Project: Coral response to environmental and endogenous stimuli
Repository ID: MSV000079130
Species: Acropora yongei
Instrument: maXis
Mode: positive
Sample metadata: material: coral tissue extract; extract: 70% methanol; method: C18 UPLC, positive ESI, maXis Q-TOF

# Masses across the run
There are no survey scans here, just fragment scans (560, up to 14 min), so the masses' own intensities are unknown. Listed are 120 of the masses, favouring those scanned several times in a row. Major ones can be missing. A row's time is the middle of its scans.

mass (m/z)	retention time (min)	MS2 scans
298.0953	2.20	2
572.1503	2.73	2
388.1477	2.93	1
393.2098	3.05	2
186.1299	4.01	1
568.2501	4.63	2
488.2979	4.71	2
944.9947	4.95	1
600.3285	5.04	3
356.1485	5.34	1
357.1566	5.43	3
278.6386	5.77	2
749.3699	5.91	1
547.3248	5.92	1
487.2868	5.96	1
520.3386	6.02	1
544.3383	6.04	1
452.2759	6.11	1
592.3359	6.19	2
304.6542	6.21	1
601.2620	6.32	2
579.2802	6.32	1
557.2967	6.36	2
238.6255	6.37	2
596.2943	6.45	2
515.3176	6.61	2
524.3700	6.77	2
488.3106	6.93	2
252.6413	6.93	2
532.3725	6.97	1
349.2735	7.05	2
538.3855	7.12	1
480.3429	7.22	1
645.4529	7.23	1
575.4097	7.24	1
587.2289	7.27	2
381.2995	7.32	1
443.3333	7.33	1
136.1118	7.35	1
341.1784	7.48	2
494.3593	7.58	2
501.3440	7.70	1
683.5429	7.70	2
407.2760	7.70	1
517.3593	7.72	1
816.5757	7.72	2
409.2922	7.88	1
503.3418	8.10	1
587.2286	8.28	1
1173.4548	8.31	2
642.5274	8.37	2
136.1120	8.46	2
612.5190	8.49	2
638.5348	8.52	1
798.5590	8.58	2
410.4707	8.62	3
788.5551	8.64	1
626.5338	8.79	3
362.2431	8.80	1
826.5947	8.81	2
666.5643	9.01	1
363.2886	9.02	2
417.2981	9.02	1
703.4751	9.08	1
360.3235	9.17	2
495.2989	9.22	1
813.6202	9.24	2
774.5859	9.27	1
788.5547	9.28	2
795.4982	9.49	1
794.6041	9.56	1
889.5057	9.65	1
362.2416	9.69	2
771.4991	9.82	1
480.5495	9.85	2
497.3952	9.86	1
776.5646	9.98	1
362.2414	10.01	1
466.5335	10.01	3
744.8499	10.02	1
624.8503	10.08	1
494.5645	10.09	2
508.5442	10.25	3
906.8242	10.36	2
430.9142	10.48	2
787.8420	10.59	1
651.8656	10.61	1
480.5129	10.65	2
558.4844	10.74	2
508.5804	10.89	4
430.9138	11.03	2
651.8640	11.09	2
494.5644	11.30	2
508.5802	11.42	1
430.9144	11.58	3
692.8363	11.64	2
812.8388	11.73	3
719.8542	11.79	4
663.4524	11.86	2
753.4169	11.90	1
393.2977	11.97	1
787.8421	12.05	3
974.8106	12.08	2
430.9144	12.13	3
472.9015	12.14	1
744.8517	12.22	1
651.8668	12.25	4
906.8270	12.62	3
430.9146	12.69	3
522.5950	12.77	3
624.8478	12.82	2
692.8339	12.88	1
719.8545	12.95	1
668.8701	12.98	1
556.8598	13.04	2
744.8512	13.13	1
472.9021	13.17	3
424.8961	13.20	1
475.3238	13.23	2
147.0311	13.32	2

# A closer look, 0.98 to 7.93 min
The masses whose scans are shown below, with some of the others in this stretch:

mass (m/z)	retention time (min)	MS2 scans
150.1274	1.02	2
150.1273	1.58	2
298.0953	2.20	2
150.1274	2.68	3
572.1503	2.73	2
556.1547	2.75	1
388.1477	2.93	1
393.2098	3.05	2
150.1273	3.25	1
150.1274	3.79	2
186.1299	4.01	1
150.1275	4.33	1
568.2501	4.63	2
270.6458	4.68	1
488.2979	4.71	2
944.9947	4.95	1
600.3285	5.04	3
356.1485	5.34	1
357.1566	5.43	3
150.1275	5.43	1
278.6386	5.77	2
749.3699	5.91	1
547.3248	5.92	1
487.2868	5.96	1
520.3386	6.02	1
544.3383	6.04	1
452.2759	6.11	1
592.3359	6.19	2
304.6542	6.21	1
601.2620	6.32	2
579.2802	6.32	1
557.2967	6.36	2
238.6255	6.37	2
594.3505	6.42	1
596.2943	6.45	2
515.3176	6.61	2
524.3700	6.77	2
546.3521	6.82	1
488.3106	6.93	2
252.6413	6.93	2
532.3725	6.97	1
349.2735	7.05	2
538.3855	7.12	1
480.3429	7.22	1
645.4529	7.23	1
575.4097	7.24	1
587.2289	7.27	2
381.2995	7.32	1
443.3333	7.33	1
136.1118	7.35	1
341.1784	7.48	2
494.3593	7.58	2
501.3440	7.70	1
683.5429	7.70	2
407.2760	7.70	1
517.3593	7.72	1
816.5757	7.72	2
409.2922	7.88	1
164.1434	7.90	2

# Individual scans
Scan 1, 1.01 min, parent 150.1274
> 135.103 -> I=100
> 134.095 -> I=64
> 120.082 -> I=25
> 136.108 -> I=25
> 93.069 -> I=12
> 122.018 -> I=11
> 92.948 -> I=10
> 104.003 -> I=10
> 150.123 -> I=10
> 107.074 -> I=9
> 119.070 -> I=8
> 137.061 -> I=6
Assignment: Composition C10H16N+; not identified further. Likely class: Pyridines and derivatives.
Peaks: 93.069 = C7H9+ (C3H7N lost) | 120.082 = C8H10N+ (C2H6 lost) | 134.095 = C9H12N+ (CH4 lost)

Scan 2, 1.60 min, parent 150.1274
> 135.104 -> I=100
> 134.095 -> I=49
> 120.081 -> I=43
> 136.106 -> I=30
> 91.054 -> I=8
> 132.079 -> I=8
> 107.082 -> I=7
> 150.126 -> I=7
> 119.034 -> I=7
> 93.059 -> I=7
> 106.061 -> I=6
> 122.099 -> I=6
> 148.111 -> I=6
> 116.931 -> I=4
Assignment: Composition C10H16N+; not identified further. Likely class: Pyridines and derivatives.
Peaks: 91.054 = C7H7+ (C3H9N lost) | 120.081 = C8H10N+ (C2H6 lost) | 134.095 = C9H12N+ (CH4 lost)

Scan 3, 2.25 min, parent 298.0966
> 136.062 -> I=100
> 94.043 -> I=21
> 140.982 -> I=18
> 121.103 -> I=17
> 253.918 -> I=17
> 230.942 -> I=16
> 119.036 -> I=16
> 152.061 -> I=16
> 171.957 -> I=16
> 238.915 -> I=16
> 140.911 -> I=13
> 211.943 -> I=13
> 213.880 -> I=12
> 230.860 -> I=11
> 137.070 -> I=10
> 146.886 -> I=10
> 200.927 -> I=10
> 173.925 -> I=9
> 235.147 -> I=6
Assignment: Tentative composition C11H16N5O3S+.
Possible structures for C11H15N5O3S [M+H]+ (probability): CSC1C(CO)OC(n2cnc3c(N)ncnc32)C1O (14%) | CSC1C(O)C(CO)OC1n1cnc2c(N)ncnc21 (9%) | 5'-methylthioadenosine, CSCC1OC(n2cnc3c(N)ncnc32)C(O)C1O (4%) | other (73%)
Peaks: 119.036 = C5H3N4+ (C6H13NO3S lost) | 136.062 = C5H6N5+ (C6H10O3S lost) | 137.070 = C7H9N2O+ (C4H7N3O2S lost)

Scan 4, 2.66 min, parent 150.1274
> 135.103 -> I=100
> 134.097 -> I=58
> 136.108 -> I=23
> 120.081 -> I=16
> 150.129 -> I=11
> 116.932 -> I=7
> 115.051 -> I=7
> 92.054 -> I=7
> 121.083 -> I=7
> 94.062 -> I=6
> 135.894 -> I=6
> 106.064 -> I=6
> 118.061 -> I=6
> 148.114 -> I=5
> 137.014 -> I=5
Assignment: Tentative composition C10H16N+. A better scan would help confirm this.
Peaks: 106.064 = C7H8N+ (C3H8 lost) | 120.081 = C8H10N+ (C2H6 lost) | 134.097 = C9H12N+ (CH4 lost) | 150.129 = C10H16N+ (precursor)

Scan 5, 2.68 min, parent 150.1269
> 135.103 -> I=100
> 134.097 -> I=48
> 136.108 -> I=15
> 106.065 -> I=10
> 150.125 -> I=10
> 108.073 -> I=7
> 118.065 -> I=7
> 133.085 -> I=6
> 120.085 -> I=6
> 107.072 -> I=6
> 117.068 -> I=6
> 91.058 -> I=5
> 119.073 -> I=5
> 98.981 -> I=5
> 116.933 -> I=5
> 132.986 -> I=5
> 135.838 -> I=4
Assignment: Tentative composition C10H16N+. A better scan would help confirm this.
Peaks: 106.065 = C7H8N+ (C3H8 lost) | 134.097 = C9H12N+ (CH4 lost)

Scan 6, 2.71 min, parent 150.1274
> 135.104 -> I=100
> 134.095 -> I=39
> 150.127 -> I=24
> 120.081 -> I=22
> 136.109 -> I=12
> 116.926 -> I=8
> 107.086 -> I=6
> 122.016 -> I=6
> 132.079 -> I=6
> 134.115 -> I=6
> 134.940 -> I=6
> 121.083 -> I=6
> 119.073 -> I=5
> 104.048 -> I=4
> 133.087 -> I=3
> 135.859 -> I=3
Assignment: Composition C10H16N+; not identified further. Likely class: Pyridines and derivatives.
Peaks: 107.086 = C8H11+ (C2H5N lost) | 120.081 = C8H10N+ (C2H6 lost) | 134.095 = C9H12N+ (CH4 lost) | 150.127 = C10H16N+ (precursor)

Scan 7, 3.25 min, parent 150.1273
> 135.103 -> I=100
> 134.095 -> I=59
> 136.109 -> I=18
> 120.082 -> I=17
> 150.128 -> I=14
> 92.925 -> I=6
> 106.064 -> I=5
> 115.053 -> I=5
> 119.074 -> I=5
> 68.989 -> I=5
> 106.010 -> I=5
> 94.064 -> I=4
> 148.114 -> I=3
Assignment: Composition C10H16N+; not identified further. Likely class: Pyridines and derivatives.
Peaks: 94.064 = C6H8N+ (C4H8 lost) | 106.064 = C7H8N+ (C3H8 lost) | 120.082 = C8H10N+ (C2H6 lost) | 134.095 = C9H12N+ (CH4 lost) | 150.128 = C10H16N+ (precursor)

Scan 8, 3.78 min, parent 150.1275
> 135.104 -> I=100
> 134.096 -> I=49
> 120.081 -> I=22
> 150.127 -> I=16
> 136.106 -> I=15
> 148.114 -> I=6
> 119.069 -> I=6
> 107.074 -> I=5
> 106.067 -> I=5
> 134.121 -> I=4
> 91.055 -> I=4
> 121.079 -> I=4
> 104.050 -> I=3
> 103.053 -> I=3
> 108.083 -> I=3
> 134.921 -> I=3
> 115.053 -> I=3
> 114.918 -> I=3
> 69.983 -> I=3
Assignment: Composition C10H16N+; not identified further. Likely class: Pyridines and derivatives.
Peaks: 106.067 = C7H8N+ (C3H8 lost) | 120.081 = C8H10N+ (C2H6 lost) | 134.096 = C9H12N+ (CH4 lost) | 150.127 = C10H16N+ (precursor)

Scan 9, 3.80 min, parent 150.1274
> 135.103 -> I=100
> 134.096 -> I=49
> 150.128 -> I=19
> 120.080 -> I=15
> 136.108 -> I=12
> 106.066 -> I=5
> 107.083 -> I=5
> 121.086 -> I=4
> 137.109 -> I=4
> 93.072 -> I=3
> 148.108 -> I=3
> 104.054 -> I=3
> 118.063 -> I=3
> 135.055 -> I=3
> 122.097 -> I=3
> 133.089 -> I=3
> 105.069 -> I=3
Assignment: Composition C10H16N+; not identified further. Likely class: Pyridines and derivatives.
Peaks: 106.066 = C7H8N+ (C3H8 lost) | 120.080 = C8H10N+ (C2H6 lost) | 134.096 = C9H12N+ (CH4 lost) | 150.128 = C10H16N+ (precursor)

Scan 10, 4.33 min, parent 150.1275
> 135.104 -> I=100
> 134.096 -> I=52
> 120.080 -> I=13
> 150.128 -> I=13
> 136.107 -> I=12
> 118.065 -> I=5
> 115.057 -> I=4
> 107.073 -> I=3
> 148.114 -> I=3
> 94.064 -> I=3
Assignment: Composition C10H16N+; not identified further. Likely class: Pyridines and derivatives.
Peaks: 120.080 = C8H10N+ (C2H6 lost) | 134.096 = C9H12N+ (CH4 lost) | 150.128 = C10H16N+ (precursor)

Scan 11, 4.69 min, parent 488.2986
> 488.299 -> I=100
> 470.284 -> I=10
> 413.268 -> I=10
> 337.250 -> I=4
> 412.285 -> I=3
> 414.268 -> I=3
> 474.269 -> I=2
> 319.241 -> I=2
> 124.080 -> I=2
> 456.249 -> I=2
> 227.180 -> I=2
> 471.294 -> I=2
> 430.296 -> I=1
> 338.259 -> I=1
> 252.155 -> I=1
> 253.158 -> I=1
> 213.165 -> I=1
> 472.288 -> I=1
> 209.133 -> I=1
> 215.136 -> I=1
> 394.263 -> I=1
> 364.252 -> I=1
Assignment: glycocholic acid, CC(CCC(=O)NCC(=O)O)C1CCC2C3C(O)CC4CC(O)CCC4(C)C3CC(O)C12C or a close isomer (C26H43NO6, [M+Na]+). Likely class: Steroids and steroid derivatives.
Possible structures for C26H43NO6 [M+Na]+ (probability): glycocholic acid, CC(CCC(=O)NCC(=O)O)C1CCC2C3C(O)CC4CC(O)CCC4(C)C3CC(O)C12C (45%) | CC(CCC(=O)NCC(=O)O)C1CCC2C3(O)CCC4CC(O)CCC4(C)C3CC(O)C12C (9%) | CC(CCC(=O)NCC(=O)O)C1CCC2C3CC(O)C4CC(O)CCC4(C)C3CC(O)C12C (4%) | other (42%)
Peaks: 209.133 = C16H17+ | 213.165 = C16H21+ | 252.155 = C12H23NNaO3+ | 364.252 = C21H34NO4+ (C5H9NaO2 lost) | 394.263 = C22H36NO5+ (C4H7NaO lost) | 414.268 = C25H36NO4+ | 470.284 = C26H41NNaO5+ (H2O lost) | 488.299 = C26H43NNaO6+ (precursor)

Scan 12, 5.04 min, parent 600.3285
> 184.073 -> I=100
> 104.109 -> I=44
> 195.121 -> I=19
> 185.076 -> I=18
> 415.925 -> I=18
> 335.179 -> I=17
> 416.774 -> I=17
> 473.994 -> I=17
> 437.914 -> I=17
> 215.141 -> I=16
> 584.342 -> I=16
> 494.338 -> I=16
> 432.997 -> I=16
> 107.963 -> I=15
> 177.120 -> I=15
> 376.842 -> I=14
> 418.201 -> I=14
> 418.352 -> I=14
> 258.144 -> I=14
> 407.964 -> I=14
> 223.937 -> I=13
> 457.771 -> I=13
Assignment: Tentative composition C30H51NO9P+.
Peaks: 104.109 = C5H14NO+ | 184.073 = C5H15NO4P+ | 195.121 = C8H19O5+ | 215.141 = C15H19O+ | 258.144 = C9H25NO5P+ | 335.179 = C19H28O3P+ | 418.201 = C19H33NO7P+ (C11H18O2 lost)

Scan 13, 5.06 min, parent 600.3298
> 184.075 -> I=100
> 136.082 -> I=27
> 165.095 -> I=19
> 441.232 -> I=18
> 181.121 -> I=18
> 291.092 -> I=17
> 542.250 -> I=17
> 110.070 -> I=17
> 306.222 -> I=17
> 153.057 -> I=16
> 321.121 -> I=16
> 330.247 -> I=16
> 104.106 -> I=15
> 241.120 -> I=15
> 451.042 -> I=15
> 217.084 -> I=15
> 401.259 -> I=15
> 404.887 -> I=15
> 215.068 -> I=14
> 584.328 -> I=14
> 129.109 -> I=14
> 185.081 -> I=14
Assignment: Tentative composition C30H51NO9P+.
Peaks: 104.106 = C5H14NO+ | 181.121 = C11H17O2+ | 542.250 = C26H41NO9P+ (C4H10 lost)

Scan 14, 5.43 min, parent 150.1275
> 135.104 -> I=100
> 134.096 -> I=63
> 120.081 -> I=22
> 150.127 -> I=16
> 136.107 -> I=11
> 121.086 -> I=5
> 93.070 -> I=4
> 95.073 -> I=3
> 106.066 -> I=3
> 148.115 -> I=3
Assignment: Composition C10H16N+; not identified further. Likely class: Pyridines and derivatives.
Peaks: 120.081 = C8H10N+ (C2H6 lost) | 134.096 = C9H12N+ (CH4 lost) | 150.127 = C10H16N+ (precursor)

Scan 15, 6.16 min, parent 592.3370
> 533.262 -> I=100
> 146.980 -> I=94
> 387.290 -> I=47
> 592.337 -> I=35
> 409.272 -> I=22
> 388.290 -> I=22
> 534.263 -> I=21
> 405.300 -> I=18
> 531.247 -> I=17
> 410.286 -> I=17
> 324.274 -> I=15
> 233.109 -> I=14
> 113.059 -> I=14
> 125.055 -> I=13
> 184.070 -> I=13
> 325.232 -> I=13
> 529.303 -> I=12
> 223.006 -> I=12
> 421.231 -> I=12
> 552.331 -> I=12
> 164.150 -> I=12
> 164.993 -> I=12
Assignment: Tentative composition C30H52NNaO7P+. Likely class: Glycerophospholipids.
Peaks: 113.059 = C6H9O2+ | 146.980 = C2H5NaO4P+ | 529.303 = C29H47NaO5P+ (CH5NO2 lost) | 533.262 = C27H43NaO7P+ (C3H9N lost) | 592.337 = C30H52NNaO7P+ (precursor)

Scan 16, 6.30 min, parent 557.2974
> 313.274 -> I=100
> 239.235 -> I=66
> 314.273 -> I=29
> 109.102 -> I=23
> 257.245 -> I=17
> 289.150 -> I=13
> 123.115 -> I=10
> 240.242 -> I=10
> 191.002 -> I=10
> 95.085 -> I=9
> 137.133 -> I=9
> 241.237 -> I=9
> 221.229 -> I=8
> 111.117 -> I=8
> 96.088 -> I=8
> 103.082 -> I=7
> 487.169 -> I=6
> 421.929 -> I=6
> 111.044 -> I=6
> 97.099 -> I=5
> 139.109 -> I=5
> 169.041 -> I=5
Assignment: Tentatively the lipid SQMG 16:0 (C25H48O11S, [M+H]+).
Peaks: 95.085 = C7H11+ | 109.102 = C8H13+ | 111.044 = C6H7O2+ | 111.117 = C8H15+ | 123.115 = C9H15+ | 137.133 = C10H17+ | 221.229 = C16H29+ | 239.235 = C16H31O+ | 257.245 = C16H33O2+ | 313.274 = C19H37O3+

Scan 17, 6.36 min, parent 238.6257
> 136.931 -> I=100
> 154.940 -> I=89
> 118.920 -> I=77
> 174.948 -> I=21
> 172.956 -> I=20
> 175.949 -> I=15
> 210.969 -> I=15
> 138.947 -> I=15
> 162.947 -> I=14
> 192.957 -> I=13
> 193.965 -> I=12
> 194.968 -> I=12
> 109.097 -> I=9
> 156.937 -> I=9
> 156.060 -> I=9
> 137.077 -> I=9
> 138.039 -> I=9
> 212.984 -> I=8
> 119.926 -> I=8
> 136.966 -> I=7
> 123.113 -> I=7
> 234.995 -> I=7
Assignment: Reads as inorganic or metal-containing ion. A better scan would help confirm this.

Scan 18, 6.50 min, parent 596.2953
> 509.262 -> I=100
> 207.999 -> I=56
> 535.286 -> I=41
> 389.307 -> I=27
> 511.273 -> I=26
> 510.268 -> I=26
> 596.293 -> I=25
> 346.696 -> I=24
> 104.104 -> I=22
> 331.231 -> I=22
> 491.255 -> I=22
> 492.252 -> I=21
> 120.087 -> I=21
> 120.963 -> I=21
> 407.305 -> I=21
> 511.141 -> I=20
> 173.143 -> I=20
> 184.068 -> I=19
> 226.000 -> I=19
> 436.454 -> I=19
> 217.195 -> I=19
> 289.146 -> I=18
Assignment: Tentatively the lipid LPS 22:4 (C28H48NO9P, [M+Na]+). A better scan would help confirm this.
Peaks: 217.195 = C16H25+ | 596.293 = C28H48NNaO9P+ (precursor)

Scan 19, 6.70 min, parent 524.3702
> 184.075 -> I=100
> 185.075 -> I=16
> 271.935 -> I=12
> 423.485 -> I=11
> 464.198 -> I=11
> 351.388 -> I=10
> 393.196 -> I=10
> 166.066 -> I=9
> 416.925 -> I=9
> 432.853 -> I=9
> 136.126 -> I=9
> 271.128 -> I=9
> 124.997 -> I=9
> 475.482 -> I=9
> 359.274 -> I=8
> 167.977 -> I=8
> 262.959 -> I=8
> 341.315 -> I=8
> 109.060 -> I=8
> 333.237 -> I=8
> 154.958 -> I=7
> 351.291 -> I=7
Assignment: Tentative composition C26H55NO7P+.
Peaks: 166.066 = C12H8N+ | 271.128 = C10H24O6P+

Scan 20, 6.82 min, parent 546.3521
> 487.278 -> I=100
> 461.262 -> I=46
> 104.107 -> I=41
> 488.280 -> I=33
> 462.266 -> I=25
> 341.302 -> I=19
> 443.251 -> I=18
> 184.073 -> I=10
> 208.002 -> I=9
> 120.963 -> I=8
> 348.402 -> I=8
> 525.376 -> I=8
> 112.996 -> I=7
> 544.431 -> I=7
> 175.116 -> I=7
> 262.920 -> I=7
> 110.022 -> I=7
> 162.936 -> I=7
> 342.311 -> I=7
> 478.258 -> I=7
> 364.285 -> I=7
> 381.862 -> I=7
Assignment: Tentatively the lipid LPC 18:0 (C26H54NO7P, [M+Na]+).
Peaks: 104.107 = C5H14NO+ | 341.302 = C21H41O3+ | 364.285 = C20H39NNaO3+ (C6H15O4P lost) | 443.251 = C21H41NaO6P+ (C5H13NO lost) | 461.262 = C21H43NaO7P+ (C5H11N lost) | 487.278 = C23H45NaO7P+ (C3H9N lost)

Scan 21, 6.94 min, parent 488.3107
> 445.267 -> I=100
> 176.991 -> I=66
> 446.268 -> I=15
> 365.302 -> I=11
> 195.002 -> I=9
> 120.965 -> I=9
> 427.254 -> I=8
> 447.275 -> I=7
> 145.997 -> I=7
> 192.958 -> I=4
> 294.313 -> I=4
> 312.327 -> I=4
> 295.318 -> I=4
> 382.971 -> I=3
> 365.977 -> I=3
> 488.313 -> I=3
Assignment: Tentatively the lipid LPE O-18:1 (C23H48NO6P, [M+Na]+).
Peaks: 145.997 = C2H6NNaO3P+ | 176.991 = C3H7NaO5P+ | 365.302 = C21H42NaO3+ (C2H6NO3P lost) | 427.254 = C21H41NaO5P+ (C2H7NO lost) | 445.267 = C21H43NaO6P+ (C2H5N lost) | 488.313 = C23H48NNaO6P+ (precursor)

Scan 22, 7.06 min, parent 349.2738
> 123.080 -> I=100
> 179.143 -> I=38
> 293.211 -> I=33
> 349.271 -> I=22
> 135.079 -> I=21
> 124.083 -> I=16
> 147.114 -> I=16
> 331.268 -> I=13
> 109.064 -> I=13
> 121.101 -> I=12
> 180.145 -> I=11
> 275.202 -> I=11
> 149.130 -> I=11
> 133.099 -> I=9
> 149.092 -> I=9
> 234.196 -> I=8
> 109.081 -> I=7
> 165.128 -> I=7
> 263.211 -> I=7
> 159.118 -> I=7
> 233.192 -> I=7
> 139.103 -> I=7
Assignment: Composition C22H37O3+; not identified further.
Possible structures for C22H36O3 [M+H]+ (probability): 12,15-Epoxy-13,14-dimethyleicosa-10,12,14-trienoic acid, CCCCCc1oc(C=CCCCCCCCCC(=O)O)c(C)c1C (4%) | CC(=O)OCCC(C)CCC1(C)C(C)CCC2(C)C(C=O)=CCCC21 (4%) | CCCC=Cc1oc(CCCCCCCCCCC(=O)O)c(C)c1C (3%) | other (89%)
Peaks: 109.064 = C7H9O+ | 121.101 = C9H13+ | 123.080 = C8H11O+ | 135.079 = C9H11O+ | 159.118 = C12H15+ (C10H22O3 lost) | 165.128 = C11H17O+ (C11H20O2 lost) | 179.143 = C12H19O+ (C10H18O2 lost) | 233.192 = C16H25O+ (C6H12O2 lost) | 275.202 = C18H27O2+ (C4H10O lost) | 293.211 = C18H29O3+ (C4H8 lost) | 349.271 = C22H37O3+ (precursor)

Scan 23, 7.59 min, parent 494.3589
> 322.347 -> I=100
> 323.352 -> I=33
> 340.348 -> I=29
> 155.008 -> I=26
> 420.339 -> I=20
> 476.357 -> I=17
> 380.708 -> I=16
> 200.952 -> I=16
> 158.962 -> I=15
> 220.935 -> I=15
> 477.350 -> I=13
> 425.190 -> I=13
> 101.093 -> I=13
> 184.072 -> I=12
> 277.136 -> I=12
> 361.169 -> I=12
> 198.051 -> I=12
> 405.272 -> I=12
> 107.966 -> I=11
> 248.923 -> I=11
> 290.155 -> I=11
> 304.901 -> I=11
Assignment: Tentative composition C25H53NO6P+. A better scan would help confirm this.

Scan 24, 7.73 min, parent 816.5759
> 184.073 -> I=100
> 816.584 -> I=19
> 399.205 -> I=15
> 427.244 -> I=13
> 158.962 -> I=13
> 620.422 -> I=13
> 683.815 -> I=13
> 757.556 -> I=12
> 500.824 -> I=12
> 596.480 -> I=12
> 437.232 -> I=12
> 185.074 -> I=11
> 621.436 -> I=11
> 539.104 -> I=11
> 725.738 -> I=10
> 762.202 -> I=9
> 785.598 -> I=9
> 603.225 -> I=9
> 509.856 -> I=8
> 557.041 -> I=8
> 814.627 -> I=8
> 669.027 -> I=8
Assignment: Tentatively the lipid PC 36:3;O2 (C44H82NO10P, [M+H]+). A better scan would help confirm this.
Peaks: 184.073 = C5H15NO4P+ | 620.422 = C32H63NO8P+ (C12H20O2 lost)

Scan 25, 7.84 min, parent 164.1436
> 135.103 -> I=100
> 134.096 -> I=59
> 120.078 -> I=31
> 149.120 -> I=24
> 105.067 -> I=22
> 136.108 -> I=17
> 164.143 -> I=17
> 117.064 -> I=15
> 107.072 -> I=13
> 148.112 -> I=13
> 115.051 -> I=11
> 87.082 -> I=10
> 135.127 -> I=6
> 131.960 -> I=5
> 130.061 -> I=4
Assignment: C11H18N+; most likely C11H17N as [M+H]+. No structure assigned. A better scan would help confirm this.
Possible structures (probability): ethyl-dimethyl-(4-methylphenyl)azanium, CC[N+](C)(C)c1ccc(C)cc1 as [M]+ (5%) | N-ethyl-N,2,6-trimethylaniline, CCN(C)c1c(C)cccc1C as [M+H]+ (5%) | 2-butan-2-yl-4,5-dimethylpyridine, CCC(C)c1cc(C)c(C)cn1 as [M+H]+ (3%) | other (87%)
Peaks: 134.096 = C9H12N+ (C2H6 lost) | 148.112 = C10H14N+ (CH4 lost) | 164.143 = C11H18N+ (precursor)

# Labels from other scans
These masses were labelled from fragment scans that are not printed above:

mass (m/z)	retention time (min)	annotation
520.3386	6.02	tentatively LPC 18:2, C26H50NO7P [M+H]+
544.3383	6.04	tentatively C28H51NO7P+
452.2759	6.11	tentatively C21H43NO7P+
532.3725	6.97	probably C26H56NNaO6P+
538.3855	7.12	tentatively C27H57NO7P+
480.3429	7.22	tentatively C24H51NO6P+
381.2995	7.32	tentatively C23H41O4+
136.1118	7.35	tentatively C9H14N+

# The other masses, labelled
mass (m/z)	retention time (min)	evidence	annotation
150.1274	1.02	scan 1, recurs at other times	C10H16N+ (perhaps background, or a peak's tail)
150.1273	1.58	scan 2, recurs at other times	C10H16N+ (perhaps background, or a peak's tail)
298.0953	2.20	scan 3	tentatively C11H16N5O3S+
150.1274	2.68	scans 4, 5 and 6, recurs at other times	tentatively C10H16N+ (perhaps background, or a peak's tail)
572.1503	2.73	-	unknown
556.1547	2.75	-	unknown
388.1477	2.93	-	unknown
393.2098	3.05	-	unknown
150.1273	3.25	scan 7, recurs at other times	C10H16N+ (perhaps background, or a peak's tail)
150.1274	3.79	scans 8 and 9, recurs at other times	C10H16N+ (perhaps background, or a peak's tail)
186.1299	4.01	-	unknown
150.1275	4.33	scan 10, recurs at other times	C10H16N+ (perhaps background, or a peak's tail)
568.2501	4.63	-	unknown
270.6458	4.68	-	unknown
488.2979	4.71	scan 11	glycocholic acid or an isomer, C26H43NO6 [M+Na]+
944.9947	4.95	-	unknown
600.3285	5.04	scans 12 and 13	tentatively C30H51NO9P+
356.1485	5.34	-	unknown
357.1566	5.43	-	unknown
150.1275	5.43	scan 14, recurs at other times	C10H16N+ (perhaps background, or a peak's tail)
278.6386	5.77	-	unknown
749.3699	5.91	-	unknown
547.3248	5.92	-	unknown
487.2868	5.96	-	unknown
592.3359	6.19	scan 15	tentatively C30H52NNaO7P+
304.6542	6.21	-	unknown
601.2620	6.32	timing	probably [M+2Na-H]+ of the molecule that gives 557.2967 (tentatively SQMG 16:0)
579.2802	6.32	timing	probably [M+Na]+ of the molecule that gives 557.2967 (tentatively SQMG 16:0)
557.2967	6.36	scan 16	tentatively SQMG 16:0, C25H48O11S [M+H]+
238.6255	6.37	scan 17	probably an inorganic or metal-containing ion
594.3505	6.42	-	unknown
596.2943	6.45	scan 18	tentatively LPS 22:4, C28H48NO9P [M+Na]+
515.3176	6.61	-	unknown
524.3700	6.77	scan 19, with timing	probably [M+H]+ of the molecule that gives 546.3521 (tentatively LPC 18:0)
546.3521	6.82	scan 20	tentatively LPC 18:0, C26H54NO7P [M+Na]+
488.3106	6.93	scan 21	tentatively LPE O-18:1, C23H48NO6P [M+Na]+
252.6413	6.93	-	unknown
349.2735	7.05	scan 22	C22H37O3+
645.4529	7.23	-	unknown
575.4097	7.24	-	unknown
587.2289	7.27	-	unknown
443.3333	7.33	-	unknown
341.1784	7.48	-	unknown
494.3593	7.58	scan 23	tentatively C25H53NO6P+
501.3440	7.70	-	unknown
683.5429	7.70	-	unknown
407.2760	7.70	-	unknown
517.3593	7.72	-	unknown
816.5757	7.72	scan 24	tentatively PC 36:3;O2, C44H82NO10P [M+H]+
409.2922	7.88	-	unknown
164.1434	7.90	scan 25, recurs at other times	probably C11H17N [M+H]+ (perhaps background, or a peak's tail)

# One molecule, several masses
- At 6.36 min, 3 masses probably come from one molecule, tentatively SQMG 16:0 (C25H48O11S): 557.2967 [M+H]+, 579.2802 [M+Na]+ and 601.2620 [M+2Na-H]+.
- At 6.82 min, 2 masses probably come from one molecule, tentatively LPC 18:0 (C26H54NO7P): 546.3521 [M+Na]+ and 524.3700 [M+H]+.